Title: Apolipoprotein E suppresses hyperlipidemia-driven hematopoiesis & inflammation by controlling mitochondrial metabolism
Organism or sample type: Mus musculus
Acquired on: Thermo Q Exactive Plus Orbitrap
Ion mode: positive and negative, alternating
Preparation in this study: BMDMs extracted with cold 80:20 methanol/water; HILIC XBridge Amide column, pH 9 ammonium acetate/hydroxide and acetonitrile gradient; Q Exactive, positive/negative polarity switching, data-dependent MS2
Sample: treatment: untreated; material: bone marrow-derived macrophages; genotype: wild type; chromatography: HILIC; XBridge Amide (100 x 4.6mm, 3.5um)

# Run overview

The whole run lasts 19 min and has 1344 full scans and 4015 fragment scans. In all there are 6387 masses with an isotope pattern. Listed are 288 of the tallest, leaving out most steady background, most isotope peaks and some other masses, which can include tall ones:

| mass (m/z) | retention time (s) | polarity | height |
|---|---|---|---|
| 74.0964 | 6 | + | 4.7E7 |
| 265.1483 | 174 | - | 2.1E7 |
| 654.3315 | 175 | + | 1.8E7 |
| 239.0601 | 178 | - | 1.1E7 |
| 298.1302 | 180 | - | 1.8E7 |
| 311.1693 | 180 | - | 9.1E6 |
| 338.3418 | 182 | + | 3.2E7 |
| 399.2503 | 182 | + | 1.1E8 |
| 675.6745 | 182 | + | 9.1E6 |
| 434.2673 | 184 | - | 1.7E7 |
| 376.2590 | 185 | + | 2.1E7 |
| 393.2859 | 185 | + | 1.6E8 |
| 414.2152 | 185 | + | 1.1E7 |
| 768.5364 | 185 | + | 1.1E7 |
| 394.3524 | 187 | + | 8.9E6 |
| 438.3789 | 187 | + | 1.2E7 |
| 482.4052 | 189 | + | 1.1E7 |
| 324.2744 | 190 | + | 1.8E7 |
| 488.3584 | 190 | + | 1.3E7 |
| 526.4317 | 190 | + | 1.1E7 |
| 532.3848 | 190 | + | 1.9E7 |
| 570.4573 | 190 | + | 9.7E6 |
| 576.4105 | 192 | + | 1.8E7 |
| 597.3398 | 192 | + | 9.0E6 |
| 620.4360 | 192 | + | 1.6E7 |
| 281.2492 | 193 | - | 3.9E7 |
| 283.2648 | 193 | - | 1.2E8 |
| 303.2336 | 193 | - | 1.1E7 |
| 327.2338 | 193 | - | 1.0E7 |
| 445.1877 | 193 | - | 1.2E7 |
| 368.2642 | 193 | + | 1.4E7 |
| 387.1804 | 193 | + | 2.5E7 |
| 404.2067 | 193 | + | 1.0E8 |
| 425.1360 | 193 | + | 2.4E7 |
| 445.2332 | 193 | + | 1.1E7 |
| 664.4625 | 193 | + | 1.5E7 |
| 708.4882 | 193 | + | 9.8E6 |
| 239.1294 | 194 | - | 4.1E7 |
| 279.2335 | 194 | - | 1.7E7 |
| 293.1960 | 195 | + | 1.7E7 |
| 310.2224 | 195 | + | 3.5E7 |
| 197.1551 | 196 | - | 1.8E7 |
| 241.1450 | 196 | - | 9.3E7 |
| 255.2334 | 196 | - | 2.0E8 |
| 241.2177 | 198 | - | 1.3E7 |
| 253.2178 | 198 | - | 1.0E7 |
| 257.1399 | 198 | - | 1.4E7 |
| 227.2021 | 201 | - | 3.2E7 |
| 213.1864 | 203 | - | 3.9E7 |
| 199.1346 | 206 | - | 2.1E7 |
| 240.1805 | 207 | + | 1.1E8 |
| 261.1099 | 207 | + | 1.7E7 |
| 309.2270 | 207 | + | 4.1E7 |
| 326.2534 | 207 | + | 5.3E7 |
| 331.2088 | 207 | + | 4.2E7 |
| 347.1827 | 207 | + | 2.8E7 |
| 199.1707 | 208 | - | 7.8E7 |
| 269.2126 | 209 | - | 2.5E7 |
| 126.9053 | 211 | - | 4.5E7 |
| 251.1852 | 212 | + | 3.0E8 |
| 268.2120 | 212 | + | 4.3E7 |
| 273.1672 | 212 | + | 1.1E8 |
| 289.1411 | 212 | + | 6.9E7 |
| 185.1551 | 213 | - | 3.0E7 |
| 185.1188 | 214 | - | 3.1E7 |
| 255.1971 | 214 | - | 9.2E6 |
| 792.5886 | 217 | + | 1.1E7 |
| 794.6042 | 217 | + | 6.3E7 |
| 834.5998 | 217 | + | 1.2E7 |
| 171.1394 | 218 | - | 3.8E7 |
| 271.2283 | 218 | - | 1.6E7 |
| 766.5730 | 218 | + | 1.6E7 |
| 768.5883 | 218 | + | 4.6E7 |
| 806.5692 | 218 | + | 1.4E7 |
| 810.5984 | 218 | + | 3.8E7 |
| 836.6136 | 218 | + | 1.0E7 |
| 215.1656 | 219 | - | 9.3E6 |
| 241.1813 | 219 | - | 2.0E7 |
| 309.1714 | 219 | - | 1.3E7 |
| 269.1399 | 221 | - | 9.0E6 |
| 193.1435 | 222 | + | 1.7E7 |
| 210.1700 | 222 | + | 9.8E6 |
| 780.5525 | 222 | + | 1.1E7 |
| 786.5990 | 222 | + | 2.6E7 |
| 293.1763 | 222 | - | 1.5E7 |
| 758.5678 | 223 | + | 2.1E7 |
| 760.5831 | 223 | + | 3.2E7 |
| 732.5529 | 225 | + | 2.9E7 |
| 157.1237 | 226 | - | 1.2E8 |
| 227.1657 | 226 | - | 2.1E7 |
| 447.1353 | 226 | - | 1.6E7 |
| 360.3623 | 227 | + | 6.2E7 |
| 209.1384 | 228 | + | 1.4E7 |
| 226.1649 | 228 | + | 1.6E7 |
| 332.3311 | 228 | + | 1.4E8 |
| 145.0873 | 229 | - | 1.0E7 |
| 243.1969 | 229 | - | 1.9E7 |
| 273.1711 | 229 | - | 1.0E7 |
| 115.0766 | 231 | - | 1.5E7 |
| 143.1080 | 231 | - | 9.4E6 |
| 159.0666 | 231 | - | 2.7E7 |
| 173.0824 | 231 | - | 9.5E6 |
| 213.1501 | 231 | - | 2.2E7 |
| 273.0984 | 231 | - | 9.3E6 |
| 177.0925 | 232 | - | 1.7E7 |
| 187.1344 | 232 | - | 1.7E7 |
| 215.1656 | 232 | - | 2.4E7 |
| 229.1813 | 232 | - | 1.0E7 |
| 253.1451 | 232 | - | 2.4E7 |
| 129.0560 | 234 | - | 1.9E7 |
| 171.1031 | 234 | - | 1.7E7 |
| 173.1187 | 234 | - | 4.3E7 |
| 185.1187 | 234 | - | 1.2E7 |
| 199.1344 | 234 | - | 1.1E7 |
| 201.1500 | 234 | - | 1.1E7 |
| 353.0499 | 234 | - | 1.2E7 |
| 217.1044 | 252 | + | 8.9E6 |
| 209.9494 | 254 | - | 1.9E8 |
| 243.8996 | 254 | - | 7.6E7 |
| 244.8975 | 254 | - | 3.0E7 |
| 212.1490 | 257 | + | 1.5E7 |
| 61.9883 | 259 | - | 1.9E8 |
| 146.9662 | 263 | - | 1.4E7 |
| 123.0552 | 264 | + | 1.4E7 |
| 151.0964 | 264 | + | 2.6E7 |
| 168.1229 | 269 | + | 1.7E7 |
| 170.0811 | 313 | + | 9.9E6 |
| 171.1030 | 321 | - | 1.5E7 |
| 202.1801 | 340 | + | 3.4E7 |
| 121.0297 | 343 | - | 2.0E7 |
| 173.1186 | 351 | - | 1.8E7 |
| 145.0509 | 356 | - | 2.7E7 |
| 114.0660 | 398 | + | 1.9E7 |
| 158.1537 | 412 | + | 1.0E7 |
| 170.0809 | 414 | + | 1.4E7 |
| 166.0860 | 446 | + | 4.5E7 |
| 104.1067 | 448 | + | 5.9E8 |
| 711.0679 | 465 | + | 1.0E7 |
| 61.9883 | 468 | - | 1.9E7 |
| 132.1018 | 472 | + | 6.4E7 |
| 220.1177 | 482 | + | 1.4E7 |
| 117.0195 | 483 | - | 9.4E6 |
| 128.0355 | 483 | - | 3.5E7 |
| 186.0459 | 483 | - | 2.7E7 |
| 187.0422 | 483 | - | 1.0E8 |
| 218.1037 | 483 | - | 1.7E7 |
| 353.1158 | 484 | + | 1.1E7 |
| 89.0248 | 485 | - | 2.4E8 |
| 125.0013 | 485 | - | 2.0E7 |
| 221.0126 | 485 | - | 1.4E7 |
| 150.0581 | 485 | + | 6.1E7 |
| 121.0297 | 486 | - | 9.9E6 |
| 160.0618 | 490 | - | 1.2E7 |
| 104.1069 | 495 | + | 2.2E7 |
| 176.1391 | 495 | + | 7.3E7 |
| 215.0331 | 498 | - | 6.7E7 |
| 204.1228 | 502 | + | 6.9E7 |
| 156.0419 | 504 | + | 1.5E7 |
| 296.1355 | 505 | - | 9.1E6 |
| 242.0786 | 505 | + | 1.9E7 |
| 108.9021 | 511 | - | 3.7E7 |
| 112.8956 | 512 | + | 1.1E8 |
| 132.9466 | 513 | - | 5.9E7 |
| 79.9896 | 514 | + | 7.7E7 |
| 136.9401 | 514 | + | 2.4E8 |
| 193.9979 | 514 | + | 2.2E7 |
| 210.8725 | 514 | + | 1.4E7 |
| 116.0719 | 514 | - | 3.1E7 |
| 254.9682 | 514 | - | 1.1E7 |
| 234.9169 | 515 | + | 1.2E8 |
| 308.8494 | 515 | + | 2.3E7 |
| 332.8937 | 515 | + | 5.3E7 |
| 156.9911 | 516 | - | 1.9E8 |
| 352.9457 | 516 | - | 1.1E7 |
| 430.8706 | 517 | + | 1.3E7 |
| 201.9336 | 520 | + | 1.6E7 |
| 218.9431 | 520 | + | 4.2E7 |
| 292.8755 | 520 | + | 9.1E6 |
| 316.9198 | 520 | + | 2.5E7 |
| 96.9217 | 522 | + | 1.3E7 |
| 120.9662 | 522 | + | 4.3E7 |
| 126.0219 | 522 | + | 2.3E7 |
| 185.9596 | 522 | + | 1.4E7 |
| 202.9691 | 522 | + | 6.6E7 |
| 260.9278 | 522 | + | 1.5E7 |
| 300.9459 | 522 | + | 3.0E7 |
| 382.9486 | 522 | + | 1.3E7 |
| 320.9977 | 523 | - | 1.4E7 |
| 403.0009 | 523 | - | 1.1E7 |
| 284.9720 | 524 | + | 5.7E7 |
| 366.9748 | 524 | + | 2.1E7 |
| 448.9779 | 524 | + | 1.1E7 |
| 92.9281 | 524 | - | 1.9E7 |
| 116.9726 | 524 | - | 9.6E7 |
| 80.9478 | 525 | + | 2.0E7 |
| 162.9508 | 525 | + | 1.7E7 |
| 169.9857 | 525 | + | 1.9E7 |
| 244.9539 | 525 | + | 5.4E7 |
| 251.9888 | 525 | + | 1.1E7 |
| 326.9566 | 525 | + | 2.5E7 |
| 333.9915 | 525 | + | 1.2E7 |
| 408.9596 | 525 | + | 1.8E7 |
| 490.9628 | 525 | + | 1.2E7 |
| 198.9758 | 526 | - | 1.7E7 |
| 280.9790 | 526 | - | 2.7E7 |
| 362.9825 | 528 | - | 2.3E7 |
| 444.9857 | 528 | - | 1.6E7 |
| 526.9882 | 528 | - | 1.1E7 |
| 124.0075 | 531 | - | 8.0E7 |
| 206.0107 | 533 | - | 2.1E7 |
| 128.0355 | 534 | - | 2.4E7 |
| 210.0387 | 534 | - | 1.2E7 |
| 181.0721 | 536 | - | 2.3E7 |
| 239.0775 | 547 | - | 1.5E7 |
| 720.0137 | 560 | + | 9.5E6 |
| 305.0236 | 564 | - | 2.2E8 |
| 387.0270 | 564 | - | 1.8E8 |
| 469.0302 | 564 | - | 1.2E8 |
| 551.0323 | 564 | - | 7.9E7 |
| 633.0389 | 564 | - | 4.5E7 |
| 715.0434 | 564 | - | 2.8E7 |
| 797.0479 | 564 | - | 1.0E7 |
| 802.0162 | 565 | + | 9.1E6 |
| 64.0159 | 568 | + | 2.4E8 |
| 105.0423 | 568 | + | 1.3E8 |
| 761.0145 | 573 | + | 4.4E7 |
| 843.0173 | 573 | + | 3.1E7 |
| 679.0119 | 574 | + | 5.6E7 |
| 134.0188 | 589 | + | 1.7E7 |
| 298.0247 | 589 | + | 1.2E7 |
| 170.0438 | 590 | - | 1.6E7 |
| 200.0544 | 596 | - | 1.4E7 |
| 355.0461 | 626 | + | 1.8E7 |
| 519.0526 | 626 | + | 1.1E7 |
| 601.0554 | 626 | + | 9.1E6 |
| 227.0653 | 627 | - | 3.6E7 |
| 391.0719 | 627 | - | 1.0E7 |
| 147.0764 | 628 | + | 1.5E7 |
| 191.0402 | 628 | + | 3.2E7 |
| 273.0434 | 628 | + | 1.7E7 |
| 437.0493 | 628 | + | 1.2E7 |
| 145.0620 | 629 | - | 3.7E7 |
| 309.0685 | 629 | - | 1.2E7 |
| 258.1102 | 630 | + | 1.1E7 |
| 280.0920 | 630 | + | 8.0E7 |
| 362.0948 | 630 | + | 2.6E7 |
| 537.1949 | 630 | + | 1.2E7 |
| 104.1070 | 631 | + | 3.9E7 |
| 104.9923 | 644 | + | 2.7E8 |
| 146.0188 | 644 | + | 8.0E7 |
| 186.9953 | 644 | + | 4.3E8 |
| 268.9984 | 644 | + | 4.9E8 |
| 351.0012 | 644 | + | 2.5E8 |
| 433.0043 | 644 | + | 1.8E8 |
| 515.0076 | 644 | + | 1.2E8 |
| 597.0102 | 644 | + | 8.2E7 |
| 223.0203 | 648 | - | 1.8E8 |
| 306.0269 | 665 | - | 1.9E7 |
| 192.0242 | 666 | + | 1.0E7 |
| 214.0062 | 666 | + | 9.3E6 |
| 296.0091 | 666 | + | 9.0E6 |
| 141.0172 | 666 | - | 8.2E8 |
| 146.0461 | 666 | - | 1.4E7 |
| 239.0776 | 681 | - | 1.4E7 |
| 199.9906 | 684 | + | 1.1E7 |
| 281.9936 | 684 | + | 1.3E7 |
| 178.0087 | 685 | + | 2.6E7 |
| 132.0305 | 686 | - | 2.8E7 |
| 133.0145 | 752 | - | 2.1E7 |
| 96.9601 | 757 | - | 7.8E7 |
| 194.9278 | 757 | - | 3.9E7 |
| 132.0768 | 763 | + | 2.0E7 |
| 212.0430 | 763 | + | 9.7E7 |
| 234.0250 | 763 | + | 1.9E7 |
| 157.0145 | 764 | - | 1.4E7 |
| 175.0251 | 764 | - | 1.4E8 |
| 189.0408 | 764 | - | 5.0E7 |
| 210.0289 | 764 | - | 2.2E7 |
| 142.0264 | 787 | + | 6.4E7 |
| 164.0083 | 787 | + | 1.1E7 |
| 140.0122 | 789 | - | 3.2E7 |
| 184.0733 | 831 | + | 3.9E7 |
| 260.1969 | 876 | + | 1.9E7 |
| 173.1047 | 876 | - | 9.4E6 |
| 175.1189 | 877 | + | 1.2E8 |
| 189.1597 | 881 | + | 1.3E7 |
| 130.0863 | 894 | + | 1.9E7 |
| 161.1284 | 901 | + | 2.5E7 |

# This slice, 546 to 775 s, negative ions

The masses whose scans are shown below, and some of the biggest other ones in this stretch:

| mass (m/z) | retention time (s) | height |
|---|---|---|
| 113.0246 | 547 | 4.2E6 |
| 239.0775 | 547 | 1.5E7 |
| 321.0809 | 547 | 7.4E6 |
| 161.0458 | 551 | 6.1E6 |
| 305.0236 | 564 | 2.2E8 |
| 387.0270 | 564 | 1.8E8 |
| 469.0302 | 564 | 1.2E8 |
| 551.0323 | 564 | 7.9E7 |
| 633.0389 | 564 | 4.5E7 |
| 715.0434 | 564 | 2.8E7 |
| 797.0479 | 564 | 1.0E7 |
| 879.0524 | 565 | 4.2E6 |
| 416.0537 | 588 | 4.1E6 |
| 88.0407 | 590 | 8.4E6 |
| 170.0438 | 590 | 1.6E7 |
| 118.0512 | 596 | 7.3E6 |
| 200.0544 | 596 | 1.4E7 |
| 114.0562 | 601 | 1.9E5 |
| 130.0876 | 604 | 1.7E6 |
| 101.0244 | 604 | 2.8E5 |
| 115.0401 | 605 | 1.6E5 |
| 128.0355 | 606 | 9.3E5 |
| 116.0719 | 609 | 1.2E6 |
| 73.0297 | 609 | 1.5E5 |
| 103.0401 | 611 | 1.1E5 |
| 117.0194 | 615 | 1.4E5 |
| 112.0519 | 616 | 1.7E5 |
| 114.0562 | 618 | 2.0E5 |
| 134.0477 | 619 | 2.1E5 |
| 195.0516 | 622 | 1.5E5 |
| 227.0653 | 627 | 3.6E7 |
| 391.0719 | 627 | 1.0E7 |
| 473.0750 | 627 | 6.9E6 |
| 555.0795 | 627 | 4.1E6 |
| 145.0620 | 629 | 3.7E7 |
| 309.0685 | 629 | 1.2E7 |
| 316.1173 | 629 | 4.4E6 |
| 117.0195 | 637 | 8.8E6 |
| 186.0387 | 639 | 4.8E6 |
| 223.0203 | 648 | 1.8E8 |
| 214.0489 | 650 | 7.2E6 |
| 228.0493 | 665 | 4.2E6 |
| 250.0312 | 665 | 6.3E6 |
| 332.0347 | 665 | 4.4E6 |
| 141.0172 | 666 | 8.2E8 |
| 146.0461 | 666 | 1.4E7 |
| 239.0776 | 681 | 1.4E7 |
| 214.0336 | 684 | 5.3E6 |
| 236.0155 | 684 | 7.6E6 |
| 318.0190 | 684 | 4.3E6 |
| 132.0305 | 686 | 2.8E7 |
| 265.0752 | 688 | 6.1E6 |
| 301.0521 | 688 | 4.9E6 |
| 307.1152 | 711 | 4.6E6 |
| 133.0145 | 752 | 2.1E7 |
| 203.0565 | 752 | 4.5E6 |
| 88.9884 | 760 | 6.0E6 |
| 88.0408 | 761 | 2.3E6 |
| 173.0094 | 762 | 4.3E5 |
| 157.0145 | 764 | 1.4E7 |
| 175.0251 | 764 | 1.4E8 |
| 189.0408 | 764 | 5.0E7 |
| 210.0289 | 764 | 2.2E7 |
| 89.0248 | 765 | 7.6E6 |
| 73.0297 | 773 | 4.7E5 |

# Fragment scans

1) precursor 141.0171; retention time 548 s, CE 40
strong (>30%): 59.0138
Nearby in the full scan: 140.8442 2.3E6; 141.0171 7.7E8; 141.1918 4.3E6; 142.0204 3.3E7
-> Best ion formula, uncertain: C4H6NaO4-. Another ion of the same compound would help confirm this.
Annotated peaks: m/z 59.0138 C2H3O2- (C2H3NaO2 lost)

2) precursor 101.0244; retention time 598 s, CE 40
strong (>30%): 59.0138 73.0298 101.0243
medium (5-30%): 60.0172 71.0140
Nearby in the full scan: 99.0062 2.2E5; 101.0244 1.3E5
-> The ion is C4H5O3-.
Annotated peaks: m/z 59.0138 C2H3O2- (C2H2O lost); m/z 71.0140 C3H3O2- (CH2O lost); m/z 73.0298 C3H5O2- (CO lost); m/z 101.0243 precursor

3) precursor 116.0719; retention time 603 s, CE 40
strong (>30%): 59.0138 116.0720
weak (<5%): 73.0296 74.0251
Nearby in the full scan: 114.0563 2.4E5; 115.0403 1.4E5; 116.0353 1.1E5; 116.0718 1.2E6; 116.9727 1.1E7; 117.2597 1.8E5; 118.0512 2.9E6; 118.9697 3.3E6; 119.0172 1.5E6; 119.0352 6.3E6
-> The ion is C5H10NO2-. Likely class: Carboxylic acids and derivatives.
Annotated peaks: m/z 59.0138 C2H3O2- (C3H7N lost); m/z 73.0296 C3H5O2- (C2H5N lost); m/z 74.0251 C2H4NO2- (C3H6 lost); m/z 116.0720 precursor

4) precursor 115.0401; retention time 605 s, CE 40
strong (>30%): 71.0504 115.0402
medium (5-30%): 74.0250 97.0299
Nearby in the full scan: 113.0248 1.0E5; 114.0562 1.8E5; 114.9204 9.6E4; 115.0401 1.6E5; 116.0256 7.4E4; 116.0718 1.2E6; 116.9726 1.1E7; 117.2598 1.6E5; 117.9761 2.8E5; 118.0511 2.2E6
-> The ion is C5H7O3-.
Annotated peaks: m/z 71.0504 C4H7O- (CO2 lost); m/z 97.0299 C5H5O2- (H2O lost); m/z 115.0402 precursor

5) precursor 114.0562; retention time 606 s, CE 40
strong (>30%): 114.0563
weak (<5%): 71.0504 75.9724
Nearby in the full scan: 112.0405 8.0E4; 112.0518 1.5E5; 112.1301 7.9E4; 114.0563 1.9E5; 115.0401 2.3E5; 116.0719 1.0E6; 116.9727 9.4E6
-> The ion is C5H8NO2-. This scan alone may not settle the call.
Annotated peaks: m/z 71.0504 C4H7O- (HNCO lost); m/z 114.0563 precursor

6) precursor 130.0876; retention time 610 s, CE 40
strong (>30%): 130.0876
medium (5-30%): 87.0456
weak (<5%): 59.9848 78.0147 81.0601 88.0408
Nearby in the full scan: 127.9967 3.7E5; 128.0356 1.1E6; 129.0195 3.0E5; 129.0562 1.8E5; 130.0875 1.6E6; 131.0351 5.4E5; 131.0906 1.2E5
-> The ion is C6H12NO2-.
Annotated peaks: m/z 87.0456 C4H7O2- (C2H5N lost); m/z 88.0408 C3H6NO2- (C3H6 lost); m/z 130.0876 precursor

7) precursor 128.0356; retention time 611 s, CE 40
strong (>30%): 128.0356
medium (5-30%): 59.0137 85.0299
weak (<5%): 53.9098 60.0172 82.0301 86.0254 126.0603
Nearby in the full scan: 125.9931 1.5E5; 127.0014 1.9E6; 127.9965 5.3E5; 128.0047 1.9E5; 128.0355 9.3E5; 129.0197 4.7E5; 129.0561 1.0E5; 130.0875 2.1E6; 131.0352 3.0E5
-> The ion is C5H6NO3-.
Annotated peaks: m/z 59.0137 C2H3O2- (C3H3NO lost); m/z 82.0301 C4H4NO- (CH2O2 lost); m/z 85.0299 C4H5O2- (HNCO lost); m/z 86.0254 C3H4NO2- (C2H2O lost); m/z 128.0356 precursor

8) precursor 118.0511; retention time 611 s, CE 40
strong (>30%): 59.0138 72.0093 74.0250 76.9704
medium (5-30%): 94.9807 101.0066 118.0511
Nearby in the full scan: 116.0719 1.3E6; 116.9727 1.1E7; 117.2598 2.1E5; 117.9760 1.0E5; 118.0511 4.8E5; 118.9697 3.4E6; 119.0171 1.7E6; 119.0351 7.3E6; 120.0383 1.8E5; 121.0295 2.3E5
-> Likely formula C4H9NO3 ([M-H]-, ion C4H8NO3-).
Annotated peaks: m/z 59.0138 C2H3O2- (C2H5NO lost); m/z 72.0093 C2H2NO2- (C2H6O lost); m/z 74.0250 C2H4NO2- (C2H4O lost); m/z 118.0511 precursor
Possible structures for C4H9NO3 [M-H]- (probability): 38% .gamma.-Amino-.beta.-hydroxybutyric acid, NCC(O)CC(=O)O; 11% threonine, CC(O)C(N)C(=O)O; 5% N-ethoxy-N-hydroxyacetamide, CCON(O)C(C)=O; 3% N-hydroxy-N-(2-hydroxyethyl)acetamide, CC(=O)N(O)CCO; 43% other

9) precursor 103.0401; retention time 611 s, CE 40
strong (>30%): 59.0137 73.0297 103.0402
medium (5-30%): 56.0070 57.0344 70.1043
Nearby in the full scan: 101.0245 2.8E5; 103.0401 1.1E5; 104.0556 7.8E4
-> The ion is C4H7O3-. Likely class: Organooxygen compounds.
Annotated peaks: m/z 57.0344 C3H5O- (CH2O2 lost); m/z 59.0137 C2H3O2- (C2H4O lost); m/z 73.0297 C3H5O2- (CH2O lost); m/z 103.0402 precursor

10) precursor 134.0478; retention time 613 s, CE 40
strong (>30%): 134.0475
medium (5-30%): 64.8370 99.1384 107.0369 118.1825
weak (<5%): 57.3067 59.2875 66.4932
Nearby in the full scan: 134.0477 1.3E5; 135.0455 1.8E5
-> The ion is C5H4N5-.

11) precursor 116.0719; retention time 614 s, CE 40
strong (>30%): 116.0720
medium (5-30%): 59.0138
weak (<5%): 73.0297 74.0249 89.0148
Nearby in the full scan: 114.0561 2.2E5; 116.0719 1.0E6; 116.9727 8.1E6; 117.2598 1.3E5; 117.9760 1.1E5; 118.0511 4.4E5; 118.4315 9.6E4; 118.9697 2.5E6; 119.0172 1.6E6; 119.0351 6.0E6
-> The ion is C5H10NO2-. Likely class: Carboxylic acids and derivatives.
Annotated peaks: m/z 59.0138 C2H3O2- (C3H7N lost); m/z 73.0297 C3H5O2- (C2H5N lost); m/z 74.0249 C2H4NO2- (C3H6 lost); m/z 116.0720 precursor

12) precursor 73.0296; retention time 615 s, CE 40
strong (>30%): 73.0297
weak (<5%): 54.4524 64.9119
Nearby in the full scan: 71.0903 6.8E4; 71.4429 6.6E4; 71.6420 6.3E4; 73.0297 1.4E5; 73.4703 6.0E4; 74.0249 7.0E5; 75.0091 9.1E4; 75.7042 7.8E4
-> The ion is C3H5O2-. Possibly formed in the source.

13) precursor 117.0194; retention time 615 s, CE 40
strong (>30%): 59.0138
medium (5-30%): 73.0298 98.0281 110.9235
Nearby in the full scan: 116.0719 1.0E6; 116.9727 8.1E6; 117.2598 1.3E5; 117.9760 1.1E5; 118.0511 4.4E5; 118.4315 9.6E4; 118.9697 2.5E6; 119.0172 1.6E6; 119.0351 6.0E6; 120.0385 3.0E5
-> The ion is C4H5O4-.
Annotated peaks: m/z 59.0138 C2H3O2- (C2H2O2 lost); m/z 73.0298 C3H5O2- (CO2 lost)

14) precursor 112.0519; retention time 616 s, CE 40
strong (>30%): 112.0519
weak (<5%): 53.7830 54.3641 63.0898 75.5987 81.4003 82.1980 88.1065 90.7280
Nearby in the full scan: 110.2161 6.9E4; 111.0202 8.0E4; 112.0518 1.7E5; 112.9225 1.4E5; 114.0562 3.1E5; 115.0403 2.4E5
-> Best ion formula, uncertain: C4H6N3O-. This scan alone may not settle the call.

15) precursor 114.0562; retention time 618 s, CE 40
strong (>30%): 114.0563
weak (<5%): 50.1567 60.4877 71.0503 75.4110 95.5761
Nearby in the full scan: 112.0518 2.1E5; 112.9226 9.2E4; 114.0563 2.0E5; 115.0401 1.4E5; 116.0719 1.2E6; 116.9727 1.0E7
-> The ion is C5H8NO2-. This scan alone may not settle the call.

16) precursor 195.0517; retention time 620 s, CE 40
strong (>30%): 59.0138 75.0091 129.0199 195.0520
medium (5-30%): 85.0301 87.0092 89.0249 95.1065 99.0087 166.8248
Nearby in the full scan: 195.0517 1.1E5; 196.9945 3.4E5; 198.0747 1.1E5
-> [M-H]- of C6H12O7; probably Gluconic acid, O=C(O)C(O)C(O)C(O)C(O)CO or a near isomer. Likely class: Organooxygen compounds.
Annotated peaks: m/z 59.0138 C2H3O2- (C4H8O5 lost); m/z 75.0091 C2H3O3- (C4H8O4 lost); m/z 85.0301 C4H5O2- (C2H6O5 lost); m/z 87.0092 C3H3O3- (C3H8O4 lost); m/z 89.0249 C3H5O3- (C3H6O4 lost); m/z 99.0087 C4H3O3-; m/z 129.0199 C5H5O4-; m/z 195.0520 precursor

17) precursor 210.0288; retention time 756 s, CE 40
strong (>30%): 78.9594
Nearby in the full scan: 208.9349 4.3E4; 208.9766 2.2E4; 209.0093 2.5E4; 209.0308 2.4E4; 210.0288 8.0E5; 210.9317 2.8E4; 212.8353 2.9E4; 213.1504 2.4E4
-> [M-H]- of C4H10N3O5P, probably Phosphocreatine, CN(CC(=O)O)C(=N)NP(=O)(O)O. Likely class: Carboxylic acids and derivatives.
Annotated peaks: m/z 78.9594 O3P- metaphosphate
Possible structures for C4H10N3O5P [M-H]- (probability): 75% Phosphocreatine, CN(CC(=O)O)C(=N)NP(=O)(O)O; 25% other

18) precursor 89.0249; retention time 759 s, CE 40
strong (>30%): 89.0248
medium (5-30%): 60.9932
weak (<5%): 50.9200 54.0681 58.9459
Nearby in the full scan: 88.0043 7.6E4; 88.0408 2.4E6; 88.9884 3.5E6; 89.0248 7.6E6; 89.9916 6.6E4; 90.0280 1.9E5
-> Best ion formula, uncertain: C3H5O3-.
Annotated peaks: m/z 60.9932 CHO3- (C2H4 lost); m/z 89.0248 precursor
Possible structures for C3H6O3 [M-H]- (probability): 27% monoethyl carbonate, CCOC(=O)O; 5% 3-methyloxirane-2,2-diol, CC1OC1(O)O; 5% 2-hydroperoxypropanal, CC(C=O)OO; 63% other

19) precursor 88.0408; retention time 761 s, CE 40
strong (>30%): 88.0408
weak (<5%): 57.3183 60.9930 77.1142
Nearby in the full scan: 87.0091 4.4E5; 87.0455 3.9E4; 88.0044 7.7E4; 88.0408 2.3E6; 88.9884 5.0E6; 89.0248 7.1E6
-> Best ion formula, uncertain: C3H6NO2-. Possibly formed in the source.

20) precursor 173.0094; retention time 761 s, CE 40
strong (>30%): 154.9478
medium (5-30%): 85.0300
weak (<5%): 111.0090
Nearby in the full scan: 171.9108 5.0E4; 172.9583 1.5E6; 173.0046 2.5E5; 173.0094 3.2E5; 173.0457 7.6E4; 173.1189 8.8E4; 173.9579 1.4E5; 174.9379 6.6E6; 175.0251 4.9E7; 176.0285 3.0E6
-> The ion is C6H5O6-. Another ion of the same compound would help confirm this. Much of the strong signal is not assigned to this ion. The spectrum may be mixed.

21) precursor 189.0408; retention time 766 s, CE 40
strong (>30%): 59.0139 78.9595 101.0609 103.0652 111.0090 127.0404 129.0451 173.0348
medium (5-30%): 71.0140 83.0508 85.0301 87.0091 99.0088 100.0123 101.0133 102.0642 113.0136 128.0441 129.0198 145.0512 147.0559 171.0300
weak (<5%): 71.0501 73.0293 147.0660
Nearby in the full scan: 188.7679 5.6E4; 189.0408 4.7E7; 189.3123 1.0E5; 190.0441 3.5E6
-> Likely formula C7H10O6 ([M-H]-, ion C7H9O6-).
Annotated peaks: m/z 59.0139 C2H3O2- (C5H6O4 lost); m/z 71.0140 C3H3O2- (C4H6O4 lost); m/z 71.0501 C4H7O- (C3H2O5 lost); m/z 73.0293 C3H5O2- (C4H4O4 lost); m/z 83.0508 C5H7O- (C2H2O5 lost); m/z 85.0301 C4H5O2- (C3H4O4 lost); m/z 87.0091 C3H3O3- (C4H6O3 lost); m/z 99.0088 C4H3O3- (C3H6O3 lost); m/z 101.0609 C5H9O2- (C2O4 lost); m/z 111.0090 C5H3O3- (C2H6O3 lost); m/z 127.0404 C6H7O3- (CH2O3 lost); m/z 129.0198 C5H5O4- (C2H4O2 lost); m/z 145.0512 C6H9O4- (CO2 lost); m/z 171.0300 C7H7O5- (H2O lost)

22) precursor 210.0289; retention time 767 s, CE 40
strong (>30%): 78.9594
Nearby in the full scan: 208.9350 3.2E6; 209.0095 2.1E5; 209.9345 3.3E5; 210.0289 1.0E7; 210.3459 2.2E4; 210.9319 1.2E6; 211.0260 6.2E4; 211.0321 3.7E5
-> [M-H]- of C4H10N3O5P, probably Phosphocreatine, CN(CC(=O)O)C(=N)NP(=O)(O)O. Likely class: Carboxylic acids and derivatives.
Annotated peaks: m/z 78.9594 O3P- metaphosphate
Possible structures for C4H10N3O5P [M-H]- (probability): 75% Phosphocreatine, CN(CC(=O)O)C(=N)NP(=O)(O)O; 25% other

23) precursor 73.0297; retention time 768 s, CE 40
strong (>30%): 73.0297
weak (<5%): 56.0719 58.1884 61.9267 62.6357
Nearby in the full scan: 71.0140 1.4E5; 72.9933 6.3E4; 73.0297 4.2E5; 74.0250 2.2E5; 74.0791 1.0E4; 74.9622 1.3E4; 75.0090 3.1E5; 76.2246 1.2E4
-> The ion is C3H5O2-. This scan alone may not settle the call.

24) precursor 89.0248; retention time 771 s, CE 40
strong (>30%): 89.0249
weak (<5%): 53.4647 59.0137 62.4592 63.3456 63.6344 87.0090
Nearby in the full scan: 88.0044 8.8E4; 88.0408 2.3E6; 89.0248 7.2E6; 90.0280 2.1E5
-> Likely formula C3H6O3 ([M-H]-, ion C3H5O3-).

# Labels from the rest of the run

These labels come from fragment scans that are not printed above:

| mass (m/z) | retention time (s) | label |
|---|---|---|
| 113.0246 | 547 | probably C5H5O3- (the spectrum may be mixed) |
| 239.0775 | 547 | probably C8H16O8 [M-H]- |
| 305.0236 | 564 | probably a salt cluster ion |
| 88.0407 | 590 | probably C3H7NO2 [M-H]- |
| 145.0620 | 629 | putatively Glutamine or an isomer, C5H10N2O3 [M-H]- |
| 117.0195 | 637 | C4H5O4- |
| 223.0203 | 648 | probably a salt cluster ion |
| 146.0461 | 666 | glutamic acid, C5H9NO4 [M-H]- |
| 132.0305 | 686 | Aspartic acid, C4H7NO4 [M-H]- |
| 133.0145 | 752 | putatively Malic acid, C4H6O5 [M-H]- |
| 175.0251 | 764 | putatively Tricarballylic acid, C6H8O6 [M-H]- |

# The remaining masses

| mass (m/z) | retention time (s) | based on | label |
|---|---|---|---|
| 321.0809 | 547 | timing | probably [M-H+CH3COONa]- of the molecule that gives 239.0775 (C8H16O8) |
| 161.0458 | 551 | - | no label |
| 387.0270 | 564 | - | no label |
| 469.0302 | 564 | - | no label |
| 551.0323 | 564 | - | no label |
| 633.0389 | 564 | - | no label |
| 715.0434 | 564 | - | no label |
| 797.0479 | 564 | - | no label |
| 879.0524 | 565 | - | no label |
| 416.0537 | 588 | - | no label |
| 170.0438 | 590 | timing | probably [M-H+CH3COONa]- of the molecule that gives 88.0407 (C3H7NO2) |
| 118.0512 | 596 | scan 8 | probably C4H9NO3 [M-H]- |
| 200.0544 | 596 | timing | probably [M-H+CH3COONa]- of the molecule that gives 118.0512 (C4H9NO3) |
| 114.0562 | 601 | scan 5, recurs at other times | probably C5H8NO2- (perhaps background, or a peak's tail) |
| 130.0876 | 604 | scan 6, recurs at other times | C6H12NO2- (perhaps background, or a peak's tail) |
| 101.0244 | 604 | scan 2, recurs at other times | C4H5O3- (perhaps background, or a peak's tail) |
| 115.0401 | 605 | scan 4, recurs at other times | C5H7O3- (perhaps background, or a peak's tail) |
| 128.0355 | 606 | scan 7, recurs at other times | C5H6NO3- (perhaps background, or a peak's tail) |
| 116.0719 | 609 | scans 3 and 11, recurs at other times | C5H10NO2- (perhaps background, or a peak's tail) |
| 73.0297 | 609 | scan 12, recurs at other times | probably C3H5O2- (perhaps background, or a peak's tail) |
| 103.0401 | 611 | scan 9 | C4H7O3- |
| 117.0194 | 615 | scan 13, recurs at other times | C4H5O4- (perhaps background, or a peak's tail) |
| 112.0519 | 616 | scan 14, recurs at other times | tentatively C4H6N3O- (perhaps background, or a peak's tail) |
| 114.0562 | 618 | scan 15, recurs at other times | probably C5H8NO2- (perhaps background, or a peak's tail) |
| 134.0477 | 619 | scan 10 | probably C5H4N5- |
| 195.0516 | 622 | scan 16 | likely Gluconic acid or an isomer, C6H12O7 [M-H]- |
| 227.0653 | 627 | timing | probably [M-H+CH3COONa]- of the molecule that gives 145.0620 (putatively Glutamine or an isomer) |
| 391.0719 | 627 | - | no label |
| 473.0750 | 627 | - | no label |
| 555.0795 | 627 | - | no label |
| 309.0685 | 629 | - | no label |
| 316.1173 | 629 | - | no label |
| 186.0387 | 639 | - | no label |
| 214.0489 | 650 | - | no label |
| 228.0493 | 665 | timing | probably [M-H+CH3COONa]- of the molecule that gives 146.0461 (glutamic acid) |
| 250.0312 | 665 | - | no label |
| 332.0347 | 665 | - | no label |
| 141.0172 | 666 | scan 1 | tentatively C4H6NaO4- |
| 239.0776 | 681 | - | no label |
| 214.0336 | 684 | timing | probably [M-H+CH3COONa]- of the molecule that gives 132.0305 (Aspartic acid) |
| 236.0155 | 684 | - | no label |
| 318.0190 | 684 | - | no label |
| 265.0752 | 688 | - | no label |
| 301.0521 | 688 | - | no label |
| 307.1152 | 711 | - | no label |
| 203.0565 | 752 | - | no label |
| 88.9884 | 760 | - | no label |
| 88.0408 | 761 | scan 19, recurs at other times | tentatively C3H6NO2- (perhaps background, or a peak's tail) |
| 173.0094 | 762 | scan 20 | probably C6H5O6- (the spectrum may be mixed) |
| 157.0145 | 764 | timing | probably [M-H-H2O]- of the molecule that gives 175.0251 (putatively Tricarballylic acid) |
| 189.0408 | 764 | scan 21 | probably C7H10O6 [M-H]- |
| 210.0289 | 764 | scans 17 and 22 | likely Phosphocreatine, C4H10N3O5P [M-H]- |
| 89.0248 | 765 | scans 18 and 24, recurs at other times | probably C3H6O3 [M-H]- (perhaps background, or a peak's tail) |
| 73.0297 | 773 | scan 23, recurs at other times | probably C3H5O2- (perhaps background, or a peak's tail) |

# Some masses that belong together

- At 547 s, 2 masses probably come from one molecule, C8H16O8: 239.0775 [M-H]- and 321.0809 [M-H+CH3COONa]-.
- At 590 s, 2 masses probably come from one molecule, C3H7NO2: 88.0407 [M-H]- and 170.0438 [M-H+CH3COONa]-.
- At 596 s, 2 masses probably come from one molecule, C4H9NO3: 118.0512 [M-H]- and 200.0544 [M-H+CH3COONa]-.
- At 629 s, 2 masses probably come from one molecule, putatively Glutamine or an isomer (C5H10N2O3): 145.0620 [M-H]- and 227.0653 [M-H+CH3COONa]-.
- At 666 s, 2 masses probably come from one molecule, glutamic acid (C5H9NO4): 146.0461 [M-H]- and 228.0493 [M-H+CH3COONa]-.
- At 686 s, 2 masses probably come from one molecule, Aspartic acid (C4H7NO4): 132.0305 [M-H]- and 214.0336 [M-H+CH3COONa]-.
- At 764 s, 2 masses probably come from one molecule, putatively Tricarballylic acid (C6H8O6): 175.0251 [M-H]- and 157.0145 [M-H-H2O]-.